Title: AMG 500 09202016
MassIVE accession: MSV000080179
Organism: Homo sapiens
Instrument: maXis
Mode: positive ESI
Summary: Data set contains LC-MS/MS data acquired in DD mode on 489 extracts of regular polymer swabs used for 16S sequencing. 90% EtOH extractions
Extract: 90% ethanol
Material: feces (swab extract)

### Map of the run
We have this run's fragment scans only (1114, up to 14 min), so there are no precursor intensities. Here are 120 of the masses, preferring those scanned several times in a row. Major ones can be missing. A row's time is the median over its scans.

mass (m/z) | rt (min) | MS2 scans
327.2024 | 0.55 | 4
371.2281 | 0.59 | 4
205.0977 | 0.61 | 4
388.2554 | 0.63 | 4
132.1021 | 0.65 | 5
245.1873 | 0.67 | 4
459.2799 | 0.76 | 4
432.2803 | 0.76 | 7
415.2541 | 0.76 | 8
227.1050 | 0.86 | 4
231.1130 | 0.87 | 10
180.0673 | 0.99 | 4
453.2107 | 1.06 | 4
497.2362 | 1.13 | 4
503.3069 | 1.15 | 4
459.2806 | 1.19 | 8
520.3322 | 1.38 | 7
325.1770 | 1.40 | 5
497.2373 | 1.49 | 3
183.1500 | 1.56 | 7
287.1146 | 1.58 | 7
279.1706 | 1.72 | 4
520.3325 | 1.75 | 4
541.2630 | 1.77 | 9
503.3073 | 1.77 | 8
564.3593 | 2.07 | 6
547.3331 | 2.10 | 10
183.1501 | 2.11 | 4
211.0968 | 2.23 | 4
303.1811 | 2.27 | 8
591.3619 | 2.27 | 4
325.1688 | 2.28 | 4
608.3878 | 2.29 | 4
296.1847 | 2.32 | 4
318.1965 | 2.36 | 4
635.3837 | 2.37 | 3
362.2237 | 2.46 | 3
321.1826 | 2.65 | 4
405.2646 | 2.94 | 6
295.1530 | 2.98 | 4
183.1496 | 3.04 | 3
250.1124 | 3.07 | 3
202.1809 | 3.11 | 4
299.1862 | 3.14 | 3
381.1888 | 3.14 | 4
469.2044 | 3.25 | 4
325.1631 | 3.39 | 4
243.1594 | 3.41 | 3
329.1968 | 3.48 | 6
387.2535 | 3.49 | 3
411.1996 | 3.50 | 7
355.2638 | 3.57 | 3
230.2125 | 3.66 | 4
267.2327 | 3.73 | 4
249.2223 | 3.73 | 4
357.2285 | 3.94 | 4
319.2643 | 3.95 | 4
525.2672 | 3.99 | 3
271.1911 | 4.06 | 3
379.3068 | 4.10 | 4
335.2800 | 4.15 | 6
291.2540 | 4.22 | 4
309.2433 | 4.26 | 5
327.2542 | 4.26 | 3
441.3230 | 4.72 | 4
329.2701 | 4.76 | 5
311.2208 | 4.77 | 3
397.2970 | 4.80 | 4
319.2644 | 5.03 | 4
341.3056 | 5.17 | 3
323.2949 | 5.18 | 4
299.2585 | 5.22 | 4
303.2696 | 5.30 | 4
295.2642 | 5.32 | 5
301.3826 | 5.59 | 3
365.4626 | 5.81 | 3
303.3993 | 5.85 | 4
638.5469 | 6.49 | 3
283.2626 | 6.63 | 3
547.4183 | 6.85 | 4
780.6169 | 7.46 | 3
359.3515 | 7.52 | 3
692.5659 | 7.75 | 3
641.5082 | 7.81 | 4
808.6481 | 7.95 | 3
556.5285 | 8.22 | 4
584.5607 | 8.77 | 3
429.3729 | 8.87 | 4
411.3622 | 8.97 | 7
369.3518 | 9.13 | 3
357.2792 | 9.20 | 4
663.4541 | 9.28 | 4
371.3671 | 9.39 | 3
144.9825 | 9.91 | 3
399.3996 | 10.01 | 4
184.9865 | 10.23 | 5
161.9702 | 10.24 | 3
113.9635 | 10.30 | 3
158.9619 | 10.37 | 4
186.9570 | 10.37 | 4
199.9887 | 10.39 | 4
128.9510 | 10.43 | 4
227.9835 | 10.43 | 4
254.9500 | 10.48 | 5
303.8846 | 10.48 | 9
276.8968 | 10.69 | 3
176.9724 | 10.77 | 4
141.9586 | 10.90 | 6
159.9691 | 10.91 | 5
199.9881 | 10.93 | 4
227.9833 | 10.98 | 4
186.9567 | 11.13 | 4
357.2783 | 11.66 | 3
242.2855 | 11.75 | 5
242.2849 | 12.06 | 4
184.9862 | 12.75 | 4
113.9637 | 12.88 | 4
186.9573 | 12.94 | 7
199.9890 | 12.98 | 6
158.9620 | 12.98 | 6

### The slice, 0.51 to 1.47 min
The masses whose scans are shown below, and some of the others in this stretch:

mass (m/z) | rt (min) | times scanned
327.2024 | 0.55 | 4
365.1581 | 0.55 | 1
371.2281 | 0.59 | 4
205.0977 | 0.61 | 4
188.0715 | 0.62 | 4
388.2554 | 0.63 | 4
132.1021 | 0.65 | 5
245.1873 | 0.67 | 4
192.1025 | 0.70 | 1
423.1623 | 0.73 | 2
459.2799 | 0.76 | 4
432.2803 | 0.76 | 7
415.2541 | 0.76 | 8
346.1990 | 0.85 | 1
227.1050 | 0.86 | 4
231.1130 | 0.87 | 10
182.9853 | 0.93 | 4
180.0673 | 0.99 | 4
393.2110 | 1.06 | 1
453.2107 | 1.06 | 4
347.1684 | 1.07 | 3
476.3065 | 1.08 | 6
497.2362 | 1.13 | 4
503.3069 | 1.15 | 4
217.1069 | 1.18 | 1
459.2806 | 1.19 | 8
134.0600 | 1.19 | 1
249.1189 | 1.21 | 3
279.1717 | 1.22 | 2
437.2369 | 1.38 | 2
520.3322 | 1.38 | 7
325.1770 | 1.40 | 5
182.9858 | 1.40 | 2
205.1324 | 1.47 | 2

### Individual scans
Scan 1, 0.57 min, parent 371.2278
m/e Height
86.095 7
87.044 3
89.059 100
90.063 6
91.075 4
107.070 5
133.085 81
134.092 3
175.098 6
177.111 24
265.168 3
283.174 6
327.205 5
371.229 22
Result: The ion is C16H35O9+.
Annotated peaks: 89.059 C4H9O2+; 91.075 C4H11O2+; 107.070 C4H11O3+; 133.085 C6H13O3+; 175.098 C8H15O4+; 177.111 C8H17O4+; 283.174 C12H27O7+; 371.229 C16H35O9+ precursor

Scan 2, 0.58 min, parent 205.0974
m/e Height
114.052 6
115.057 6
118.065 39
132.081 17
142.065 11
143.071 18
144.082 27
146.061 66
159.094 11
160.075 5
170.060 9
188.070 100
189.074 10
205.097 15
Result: Putatively Tryptophan (C11H12N2O2, [M+H]+): NC(Cc1c[nH]c2ccccc12)C(=O)O.
Annotated peaks: 118.065 C8H8N+ (*c1c[nH]c2ccccc12); 132.081 C9H10N+ (*Cc1c[nH]c2ccccc12); 142.065 C10H8N+; 144.082 C10H10N+; 146.061 C9H8NO+; 160.075 C10H10NO+; 170.060 C11H8NO+; 188.070 C11H10NO2+; 205.097 C11H13N2O2+ precursor

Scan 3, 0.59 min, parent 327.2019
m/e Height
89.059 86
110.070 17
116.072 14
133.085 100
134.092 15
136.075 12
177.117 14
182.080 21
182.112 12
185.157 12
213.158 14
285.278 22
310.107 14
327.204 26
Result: Best structure, with high confidence: heptaethylene glycol, OCCOCCOCCOCCOCCOCCOCCO (C14H30O8, [M+H]+).
Possible structures for C14H30O8 [M+H]+ (probability): heptaethylene glycol, OCCOCCOCCOCCOCCOCCOCCO, p=100%; none of these, p=0%
Annotated peaks: 89.059 C4H9O2+ (*CCOCCO); 133.085 C6H13O3+ (*CCOCCOCCO); 327.204 C14H31O8+ precursor

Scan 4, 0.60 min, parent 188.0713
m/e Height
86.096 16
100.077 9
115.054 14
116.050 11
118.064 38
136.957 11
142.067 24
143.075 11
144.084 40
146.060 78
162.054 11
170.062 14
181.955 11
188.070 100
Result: Elutes with scan 2, and the two masses fit one molecule, C11H12N2O2, as [M+H]+ there and [M+H-NH3]+ here. So this ion is probably C11H10NO2+.
Annotated peaks: 115.054 C9H7+; 116.050 C8H6N+; 118.064 C8H8N+; 146.060 C9H8NO+; 162.054 C9H8NO2+; 170.062 C11H8NO+; 188.070 C11H10NO2+ precursor

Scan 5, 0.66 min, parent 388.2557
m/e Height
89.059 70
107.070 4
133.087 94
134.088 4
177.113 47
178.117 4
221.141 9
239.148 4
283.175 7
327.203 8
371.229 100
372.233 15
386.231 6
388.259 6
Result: Best structure, with high confidence: Octaethylene glycol, OCCOCCOCCOCCOCCOCCOCCOCCO (C16H34O9, [M+NH4]+).
Possible structures for C16H34O9 [M+NH4]+ (probability): Octaethylene glycol, OCCOCCOCCOCCOCCOCCOCCOCCO, p=90%; none of these, p=10%
Annotated peaks: 89.059 C4H9O2+ (*CCOCCO); 133.087 C6H13O3+ (*CCOCCOCCO); 177.113 C8H17O4+ (*CCOCCOCCOCCO); 239.148 C10H23O6+ (*OCCOCCOCCOCCOCCO); 283.175 C12H27O7+ (*OCCOCCOCCOCCOCCOCCO); 327.203 C14H31O8+ (*OCCOCCOCCOCCOCCOCCOCCO); 371.229 C16H35O9+; 388.259 C16H38NO9+ precursor

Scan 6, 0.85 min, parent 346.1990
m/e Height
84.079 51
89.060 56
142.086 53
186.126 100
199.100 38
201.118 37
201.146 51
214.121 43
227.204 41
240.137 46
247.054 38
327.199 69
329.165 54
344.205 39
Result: Best ion formula, uncertain: C15H28N3O6+. This spectrum alone may not be enough to confirm it. Some main peaks are unassigned, so the spectrum may be mixed.

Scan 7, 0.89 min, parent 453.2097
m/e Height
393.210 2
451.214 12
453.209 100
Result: The ion is C18H38KO10+. This ion alone may not settle the call.

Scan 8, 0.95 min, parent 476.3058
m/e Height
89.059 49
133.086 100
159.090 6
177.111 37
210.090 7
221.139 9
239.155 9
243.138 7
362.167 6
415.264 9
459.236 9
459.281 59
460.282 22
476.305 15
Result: [M+NH4]+ of C20H42O11, probably decaethylene glycol, OCCOCCOCCOCCOCCOCCOCCOCCOCCOCCO.
Possible structures for C20H42O11 [M+NH4]+ (probability): decaethylene glycol, OCCOCCOCCOCCOCCOCCOCCOCCOCCOCCO, p=84%; none of these, p=16%
Annotated peaks: 89.059 C4H9O2+ (*CCOCCO); 133.086 C6H13O3+ (*CCOCCOCCO); 177.111 C8H17O4+ (*CCOCCOCCOCCO); 210.090 C14H12NO+; 221.139 C10H21O5+ (*CCOCCOCCOCCOCCO); 243.138 C16H19O2+; 362.167 C12H28NO11+; 459.281 C20H43O11+; 476.305 C20H46NO11+ precursor

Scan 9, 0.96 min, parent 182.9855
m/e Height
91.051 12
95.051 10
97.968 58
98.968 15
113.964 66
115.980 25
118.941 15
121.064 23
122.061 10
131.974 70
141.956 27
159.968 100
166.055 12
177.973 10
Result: Likely inorganic or metal-containing ion.

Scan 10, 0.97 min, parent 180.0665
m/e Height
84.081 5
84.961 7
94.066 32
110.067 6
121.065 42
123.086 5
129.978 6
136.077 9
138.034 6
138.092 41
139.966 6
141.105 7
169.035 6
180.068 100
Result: Mass differences fit CO2 to 136.077, C3H2O3 to 94.066. By mass alone: 136.077 C8H10NO+, 94.066 C6H8N+. Possible markers: 136.077 (tyrosine immonium).

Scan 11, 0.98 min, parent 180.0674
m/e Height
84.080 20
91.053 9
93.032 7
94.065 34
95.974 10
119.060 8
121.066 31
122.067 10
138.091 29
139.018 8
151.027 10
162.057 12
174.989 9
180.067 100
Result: Mass differences fit H2O to 162.057. By mass alone: 121.066 C8H9O+, 84.080 C5H10N+. Possible markers: 84.080 (lysine or pipecolate immonium).

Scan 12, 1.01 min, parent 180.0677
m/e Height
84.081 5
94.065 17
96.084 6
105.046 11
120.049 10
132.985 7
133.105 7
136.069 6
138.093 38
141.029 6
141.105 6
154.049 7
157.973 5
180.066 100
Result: By mass alone: 94.065 C6H8N+, 84.081 C5H10N+.

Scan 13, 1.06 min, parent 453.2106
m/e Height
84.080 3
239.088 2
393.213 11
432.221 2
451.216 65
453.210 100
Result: Best ion formula, uncertain: C18H38KO10+. This ion alone may not settle the call.

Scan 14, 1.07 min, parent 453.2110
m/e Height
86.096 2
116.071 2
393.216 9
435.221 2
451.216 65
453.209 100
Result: Best ion formula, uncertain: C18H38KO10+. This ion alone may not settle the call.

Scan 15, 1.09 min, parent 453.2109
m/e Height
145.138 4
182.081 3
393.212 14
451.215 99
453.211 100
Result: Best ion formula, uncertain: C18H38KO10+. This ion alone may not settle the call.

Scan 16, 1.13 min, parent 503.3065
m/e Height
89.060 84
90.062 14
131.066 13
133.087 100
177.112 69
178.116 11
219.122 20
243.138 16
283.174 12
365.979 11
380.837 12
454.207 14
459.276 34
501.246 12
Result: [M+H]+ of C22H46O12, probably undecaethylene glycol, OCCOCCOCCOCCOCCOCCOCCOCCOCCOCCOCCO.
Possible structures for C22H46O12 [M+H]+ (probability): undecaethylene glycol, OCCOCCOCCOCCOCCOCCOCCOCCOCCOCCOCCO, p=85%; none of these, p=15%
Annotated peaks: 89.060 C4H9O2+ (*CCOCCO); 133.087 C6H13O3+ (*CCOCCOCCO); 177.112 C8H17O4+ (*CCOCCOCCOCCO); 219.122 C10H19O5+; 243.138 C16H19O2+; 283.174 C12H27O7+ (*OCCOCCOCCOCCOCCOCCO); 459.276 C20H43O11+

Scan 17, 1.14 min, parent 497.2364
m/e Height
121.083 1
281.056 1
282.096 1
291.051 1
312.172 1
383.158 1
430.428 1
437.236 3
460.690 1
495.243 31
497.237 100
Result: Appears at about the same time as scan 8, and together they fit one molecule, C20H42O11, as [M+NH4]+ there and [M+K]+ here. That would make the ion C20H42KO11+.

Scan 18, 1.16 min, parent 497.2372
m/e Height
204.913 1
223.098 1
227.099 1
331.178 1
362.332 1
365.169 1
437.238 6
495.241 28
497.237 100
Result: This mass peaks at the same time as that of scan 8, and the two masses fit one molecule, C20H42O11, as [M+NH4]+ there and [M+K]+ here. So this ion is probably C20H42KO11+.

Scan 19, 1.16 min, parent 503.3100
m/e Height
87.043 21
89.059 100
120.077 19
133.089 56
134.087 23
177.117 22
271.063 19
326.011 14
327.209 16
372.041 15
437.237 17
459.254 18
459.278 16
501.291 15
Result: [M+H]+ of C22H46O12, probably undecaethylene glycol, OCCOCCOCCOCCOCCOCCOCCOCCOCCOCCOCCO. Some main peaks are unassigned, so the spectrum may be mixed.

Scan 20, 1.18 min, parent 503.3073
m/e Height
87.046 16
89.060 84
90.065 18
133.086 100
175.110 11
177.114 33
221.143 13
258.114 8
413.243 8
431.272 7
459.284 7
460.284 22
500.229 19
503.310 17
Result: [M+H]+ of C22H46O12, probably undecaethylene glycol, OCCOCCOCCOCCOCCOCCOCCOCCOCCOCCOCCO.
Possible structures for C22H46O12 [M+H]+ (probability): undecaethylene glycol, OCCOCCOCCOCCOCCOCCOCCOCCOCCOCCOCCO, p=85%; none of these, p=15%
Annotated peaks: 89.060 C4H9O2+ (*CCOCCO); 133.086 C6H13O3+ (*CCOCCOCCO); 175.110 C12H15O+; 177.114 C8H17O4+ (*CCOCCOCCOCCO); 459.284 C20H43O11+; 503.310 C22H47O12+ precursor

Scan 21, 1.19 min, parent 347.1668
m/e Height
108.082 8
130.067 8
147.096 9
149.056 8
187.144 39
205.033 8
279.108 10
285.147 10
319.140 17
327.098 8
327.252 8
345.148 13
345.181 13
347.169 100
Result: By mass alone: 108.082 C7H10N+.

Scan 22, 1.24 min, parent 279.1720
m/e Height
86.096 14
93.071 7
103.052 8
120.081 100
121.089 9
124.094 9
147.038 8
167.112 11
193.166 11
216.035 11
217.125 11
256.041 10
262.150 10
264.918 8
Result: [M+H]+ of C15H22N2O3; a weak lead is H-Phe-Leu-OH, CC(C)CC(NC(=O)C(N)Cc1ccccc1)C(=O)O or something close to it.
Possible structures for C15H22N2O3 [M+H]+ (probability): H-Phe-Leu-OH, CC(C)CC(NC(=O)C(N)Cc1ccccc1)C(=O)O, p=12%; none of these, p=88%
Annotated peaks: 86.096 C5H12N+; 93.071 C7H9+; 120.081 C8H10N+

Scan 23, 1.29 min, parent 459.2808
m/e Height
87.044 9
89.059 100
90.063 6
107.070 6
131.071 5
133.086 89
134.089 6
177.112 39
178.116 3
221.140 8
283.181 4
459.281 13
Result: Level 2: decaethylene glycol | C20H42O11 | [M+H]+ | OCCOCCOCCOCCOCCOCCOCCOCCOCCOCCO.
Annotated peaks: 87.044 C4H7O2+; 89.059 C4H9O2+ (*CCOCCO); 107.070 C4H11O3+ (*OCCOCCO); 131.071 C6H11O3+; 133.086 C6H13O3+ (*CCOCCOCCO); 177.112 C8H17O4+ (*CCOCCOCCOCCO); 221.140 C10H21O5+ (*CCOCCOCCOCCOCCO); 459.281 C20H43O11+ precursor

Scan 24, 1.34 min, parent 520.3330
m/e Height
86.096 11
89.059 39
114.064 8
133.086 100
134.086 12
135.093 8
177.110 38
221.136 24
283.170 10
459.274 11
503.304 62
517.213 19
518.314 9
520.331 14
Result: [M+NH4]+ of C22H46O12, probably undecaethylene glycol, OCCOCCOCCOCCOCCOCCOCCOCCOCCOCCOCCO. Likely class: Organooxygen compounds.
Possible structures for C22H46O12 [M+NH4]+ (probability): undecaethylene glycol, OCCOCCOCCOCCOCCOCCOCCOCCOCCOCCOCCO, p=85%; none of these, p=15%
Annotated peaks: 89.059 C4H9O2+ (*CCOCCO); 133.086 C6H13O3+ (*CCOCCOCCO); 283.170 C19H23O2+; 503.304 C22H47O12+; 520.331 C22H50NO12+ precursor

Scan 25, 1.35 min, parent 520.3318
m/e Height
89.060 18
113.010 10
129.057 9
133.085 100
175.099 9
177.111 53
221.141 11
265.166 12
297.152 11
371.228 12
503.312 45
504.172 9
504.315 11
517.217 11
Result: [M+NH4]+ of C22H46O12, probably undecaethylene glycol, OCCOCCOCCOCCOCCOCCOCCOCCOCCOCCOCCO. Likely class: Organooxygen compounds.
Possible structures for C22H46O12 [M+NH4]+ (probability): undecaethylene glycol, OCCOCCOCCOCCOCCOCCOCCOCCOCCOCCOCCO, p=85%; none of these, p=15%
Annotated peaks: 89.060 C4H9O2+ (*CCOCCO); 133.085 C6H13O3+ (*CCOCCOCCO); 177.111 C8H17O4+ (*CCOCCOCCOCCO); 265.166 C12H25O6+ (*CCOCCOCCOCCOCCOCCO); 371.228 C16H35O9+ (*OCCOCCOCCOCCOCCOCCOCCOCCO)

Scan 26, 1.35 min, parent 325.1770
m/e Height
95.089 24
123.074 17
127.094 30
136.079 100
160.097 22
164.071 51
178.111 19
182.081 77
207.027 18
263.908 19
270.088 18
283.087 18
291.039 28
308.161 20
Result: Best ion formula, uncertain: C16H25N2O5+. A better scan would help confirm this. Some main peaks are unassigned, so the spectrum may be mixed.

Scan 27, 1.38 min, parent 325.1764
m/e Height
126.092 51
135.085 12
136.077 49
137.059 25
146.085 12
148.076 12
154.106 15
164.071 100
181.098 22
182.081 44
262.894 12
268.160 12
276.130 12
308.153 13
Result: Best ion formula, uncertain: C16H25N2O5+. A better scan would help confirm this.
Annotated peaks: 126.092 C7H12NO+; 136.077 C8H10NO+; 137.059 C8H9O2+; 148.076 C9H10NO+; 164.071 C9H10NO2+; 181.098 C9H13N2O2+; 182.081 C9H12NO3+

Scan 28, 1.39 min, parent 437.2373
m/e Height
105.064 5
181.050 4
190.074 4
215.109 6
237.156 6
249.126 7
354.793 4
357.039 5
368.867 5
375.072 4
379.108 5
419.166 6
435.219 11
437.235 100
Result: The ion is C18H38NaO10+. This ion alone may not settle the call.

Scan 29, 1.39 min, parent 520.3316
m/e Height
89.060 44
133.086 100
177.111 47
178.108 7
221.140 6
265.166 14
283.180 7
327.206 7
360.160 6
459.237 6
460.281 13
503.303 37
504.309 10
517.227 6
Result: [M+NH4]+ of C22H46O12, probably undecaethylene glycol, OCCOCCOCCOCCOCCOCCOCCOCCOCCOCCOCCO. Likely class: Organooxygen compounds.
Possible structures for C22H46O12 [M+NH4]+ (probability): undecaethylene glycol, OCCOCCOCCOCCOCCOCCOCCOCCOCCOCCOCCO, p=88%; none of these, p=12%
Annotated peaks: 89.060 C4H9O2+ (*CCOCCO); 133.086 C6H13O3+ (*CCOCCOCCO); 177.111 C8H17O4+ (*CCOCCOCCOCCO); 178.108 C7H16NO4+; 221.140 C10H21O5+ (*CCOCCOCCOCCOCCO); 265.166 C12H25O6+ (*CCOCCOCCOCCOCCOCCO); 503.303 C22H47O12+

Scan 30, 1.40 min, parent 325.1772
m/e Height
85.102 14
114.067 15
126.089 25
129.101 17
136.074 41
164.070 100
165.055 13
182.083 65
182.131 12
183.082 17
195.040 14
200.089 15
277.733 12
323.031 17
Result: Best ion formula, uncertain: C16H25N2O5+. A better scan would help confirm this.
Annotated peaks: 85.102 C6H13+; 129.101 C6H13N2O+; 164.070 C9H10NO2+; 165.055 C9H9O3+; 182.083 C9H12NO3+; 195.040 C8H7N2O4+

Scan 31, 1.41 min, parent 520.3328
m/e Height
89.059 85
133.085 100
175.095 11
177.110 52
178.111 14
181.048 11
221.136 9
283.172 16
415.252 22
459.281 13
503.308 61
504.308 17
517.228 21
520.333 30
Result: [M+NH4]+ of C22H46O12, probably undecaethylene glycol, OCCOCCOCCOCCOCCOCCOCCOCCOCCOCCOCCO.
Possible structures for C22H46O12 [M+NH4]+ (probability): undecaethylene glycol, OCCOCCOCCOCCOCCOCCOCCOCCOCCOCCOCCO, p=85%; none of these, p=15%
Annotated peaks: 89.059 C4H9O2+ (*CCOCCO); 133.085 C6H13O3+ (*CCOCCOCCO); 181.048 C9H9O4+; 283.172 C19H23O2+; 415.252 C18H39O10+ (*OCCOCCOCCOCCOCCOCCOCCOCCOCCO); 459.281 C20H43O11+ (*OCCOCCOCCOCCOCCOCCOCCOCCOCCOCCO); 503.308 C22H47O12+; 520.333 C22H50NO12+ precursor

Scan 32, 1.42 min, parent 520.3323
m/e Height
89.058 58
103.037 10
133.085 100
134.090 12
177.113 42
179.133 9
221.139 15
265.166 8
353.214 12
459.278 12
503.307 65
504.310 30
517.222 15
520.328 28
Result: [M+NH4]+ of C22H46O12, probably undecaethylene glycol, OCCOCCOCCOCCOCCOCCOCCOCCOCCOCCOCCO.
Possible structures for C22H46O12 [M+NH4]+ (probability): undecaethylene glycol, OCCOCCOCCOCCOCCOCCOCCOCCOCCOCCOCCO, p=88%; none of these, p=12%
Annotated peaks: 89.058 C4H9O2+ (*CCOCCO); 133.085 C6H13O3+ (*CCOCCOCCO); 177.113 C8H17O4+ (*CCOCCOCCOCCO); 221.139 C10H21O5+ (*CCOCCOCCOCCOCCO); 265.166 C12H25O6+ (*CCOCCOCCOCCOCCOCCO); 459.278 C20H43O11+ (*OCCOCCOCCOCCOCCOCCOCCOCCOCCOCCO); 503.307 C22H47O12+; 520.328 C22H50NO12+ precursor

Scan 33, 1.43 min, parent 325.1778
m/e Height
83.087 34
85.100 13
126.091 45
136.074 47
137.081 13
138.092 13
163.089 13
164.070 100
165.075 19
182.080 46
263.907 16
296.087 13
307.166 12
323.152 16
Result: Best ion formula, uncertain: C16H25N2O5+. A better scan would help confirm this.
Annotated peaks: 83.087 C6H11+; 126.091 C7H12NO+; 137.081 C5H13O4+; 138.092 C8H12NO+; 164.070 C9H10NO2+; 182.080 C9H12NO3+; 307.166 C16H23N2O4+

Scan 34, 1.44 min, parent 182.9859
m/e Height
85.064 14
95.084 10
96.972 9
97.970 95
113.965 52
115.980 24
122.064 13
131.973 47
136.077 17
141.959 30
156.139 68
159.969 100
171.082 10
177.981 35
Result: Likely inorganic or metal-containing ion.

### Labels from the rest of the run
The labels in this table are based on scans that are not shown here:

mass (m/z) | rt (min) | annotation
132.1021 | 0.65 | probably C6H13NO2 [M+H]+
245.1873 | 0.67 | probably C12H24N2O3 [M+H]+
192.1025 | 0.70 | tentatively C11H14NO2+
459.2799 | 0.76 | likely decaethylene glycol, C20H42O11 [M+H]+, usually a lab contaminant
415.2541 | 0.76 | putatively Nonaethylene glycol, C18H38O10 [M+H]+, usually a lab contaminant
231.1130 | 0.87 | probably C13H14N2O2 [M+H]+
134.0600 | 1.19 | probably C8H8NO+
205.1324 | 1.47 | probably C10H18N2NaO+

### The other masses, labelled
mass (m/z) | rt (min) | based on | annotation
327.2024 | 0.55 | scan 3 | heptaethylene glycol, C14H30O8 [M+H]+, usually a lab contaminant
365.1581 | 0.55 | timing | probably [M+K]+ of the molecule that gives 327.2024 (heptaethylene glycol), usually a lab contaminant
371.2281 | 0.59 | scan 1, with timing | probably [M+H]+ of the molecule that gives 388.2554 (Octaethylene glycol), usually a lab contaminant
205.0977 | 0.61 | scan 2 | putatively Tryptophan, C11H12N2O2 [M+H]+
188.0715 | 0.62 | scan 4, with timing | probably [M+H-NH3]+ of the molecule that gives 205.0977 (putatively Tryptophan)
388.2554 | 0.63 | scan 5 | Octaethylene glycol, C16H34O9 [M+NH4]+, usually a lab contaminant
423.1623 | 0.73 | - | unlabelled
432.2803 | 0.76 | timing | probably [M+NH4]+ of the molecule that gives 415.2541 (putatively Nonaethylene glycol), usually a lab contaminant
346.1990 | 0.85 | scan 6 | tentatively C15H28N3O6+ (the spectrum may be mixed)
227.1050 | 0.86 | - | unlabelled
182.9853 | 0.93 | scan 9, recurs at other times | probably an inorganic or metal-containing ion (perhaps background, or a peak's tail)
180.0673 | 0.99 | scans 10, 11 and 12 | unlabelled
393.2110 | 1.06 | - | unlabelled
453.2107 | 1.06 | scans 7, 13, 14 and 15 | probably C18H38KO10+, in a PEG-type series, so probably a contaminant
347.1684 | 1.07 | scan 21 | unlabelled
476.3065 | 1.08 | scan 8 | likely decaethylene glycol, C20H42O11 [M+NH4]+, usually a lab contaminant
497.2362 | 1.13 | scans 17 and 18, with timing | probably [M+K]+ of the molecule that gives 459.2806 (putatively decaethylene glycol), usually a lab contaminant
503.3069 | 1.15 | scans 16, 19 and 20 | likely undecaethylene glycol, C22H46O12 [M+H]+, usually a lab contaminant
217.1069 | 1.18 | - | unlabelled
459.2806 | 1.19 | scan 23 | putatively decaethylene glycol, C20H42O11 [M+H]+, usually a lab contaminant
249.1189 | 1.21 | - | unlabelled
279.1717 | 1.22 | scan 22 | tentatively H-Phe-Leu-OH or an isomer, C15H22N2O3 [M+H]+
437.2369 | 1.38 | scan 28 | probably C18H38NaO10+
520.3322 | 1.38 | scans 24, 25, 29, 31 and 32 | likely undecaethylene glycol, C22H46O12 [M+NH4]+, usually a lab contaminant
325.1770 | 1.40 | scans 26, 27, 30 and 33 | tentatively C16H25N2O5+ (the spectrum may be mixed)
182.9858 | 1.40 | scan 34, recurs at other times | probably an inorganic or metal-containing ion (perhaps background, or a peak's tail)

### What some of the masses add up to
- At 0.55 min, 2 masses probably come from one molecule, heptaethylene glycol (C14H30O8), usually a lab contaminant: 327.2024 [M+H]+ and 365.1581 [M+K]+.
- At 0.61 min, 2 masses probably come from one molecule, putatively Tryptophan (C11H12N2O2): 205.0977 [M+H]+ and 188.0715 [M+H-NH3]+.
- At 0.63 min, 2 masses probably come from one molecule, Octaethylene glycol (C16H34O9), usually a lab contaminant: 388.2554 [M+NH4]+ and 371.2281 [M+H]+.
- At 0.76 min, 2 masses probably come from one molecule, putatively Nonaethylene glycol (C18H38O10), usually a lab contaminant: 415.2541 [M+H]+ and 432.2803 [M+NH4]+.
- At 1.19 min, 2 masses probably come from one molecule, putatively decaethylene glycol (C20H42O11), usually a lab contaminant: 459.2806 [M+H]+ and 497.2362 [M+K]+.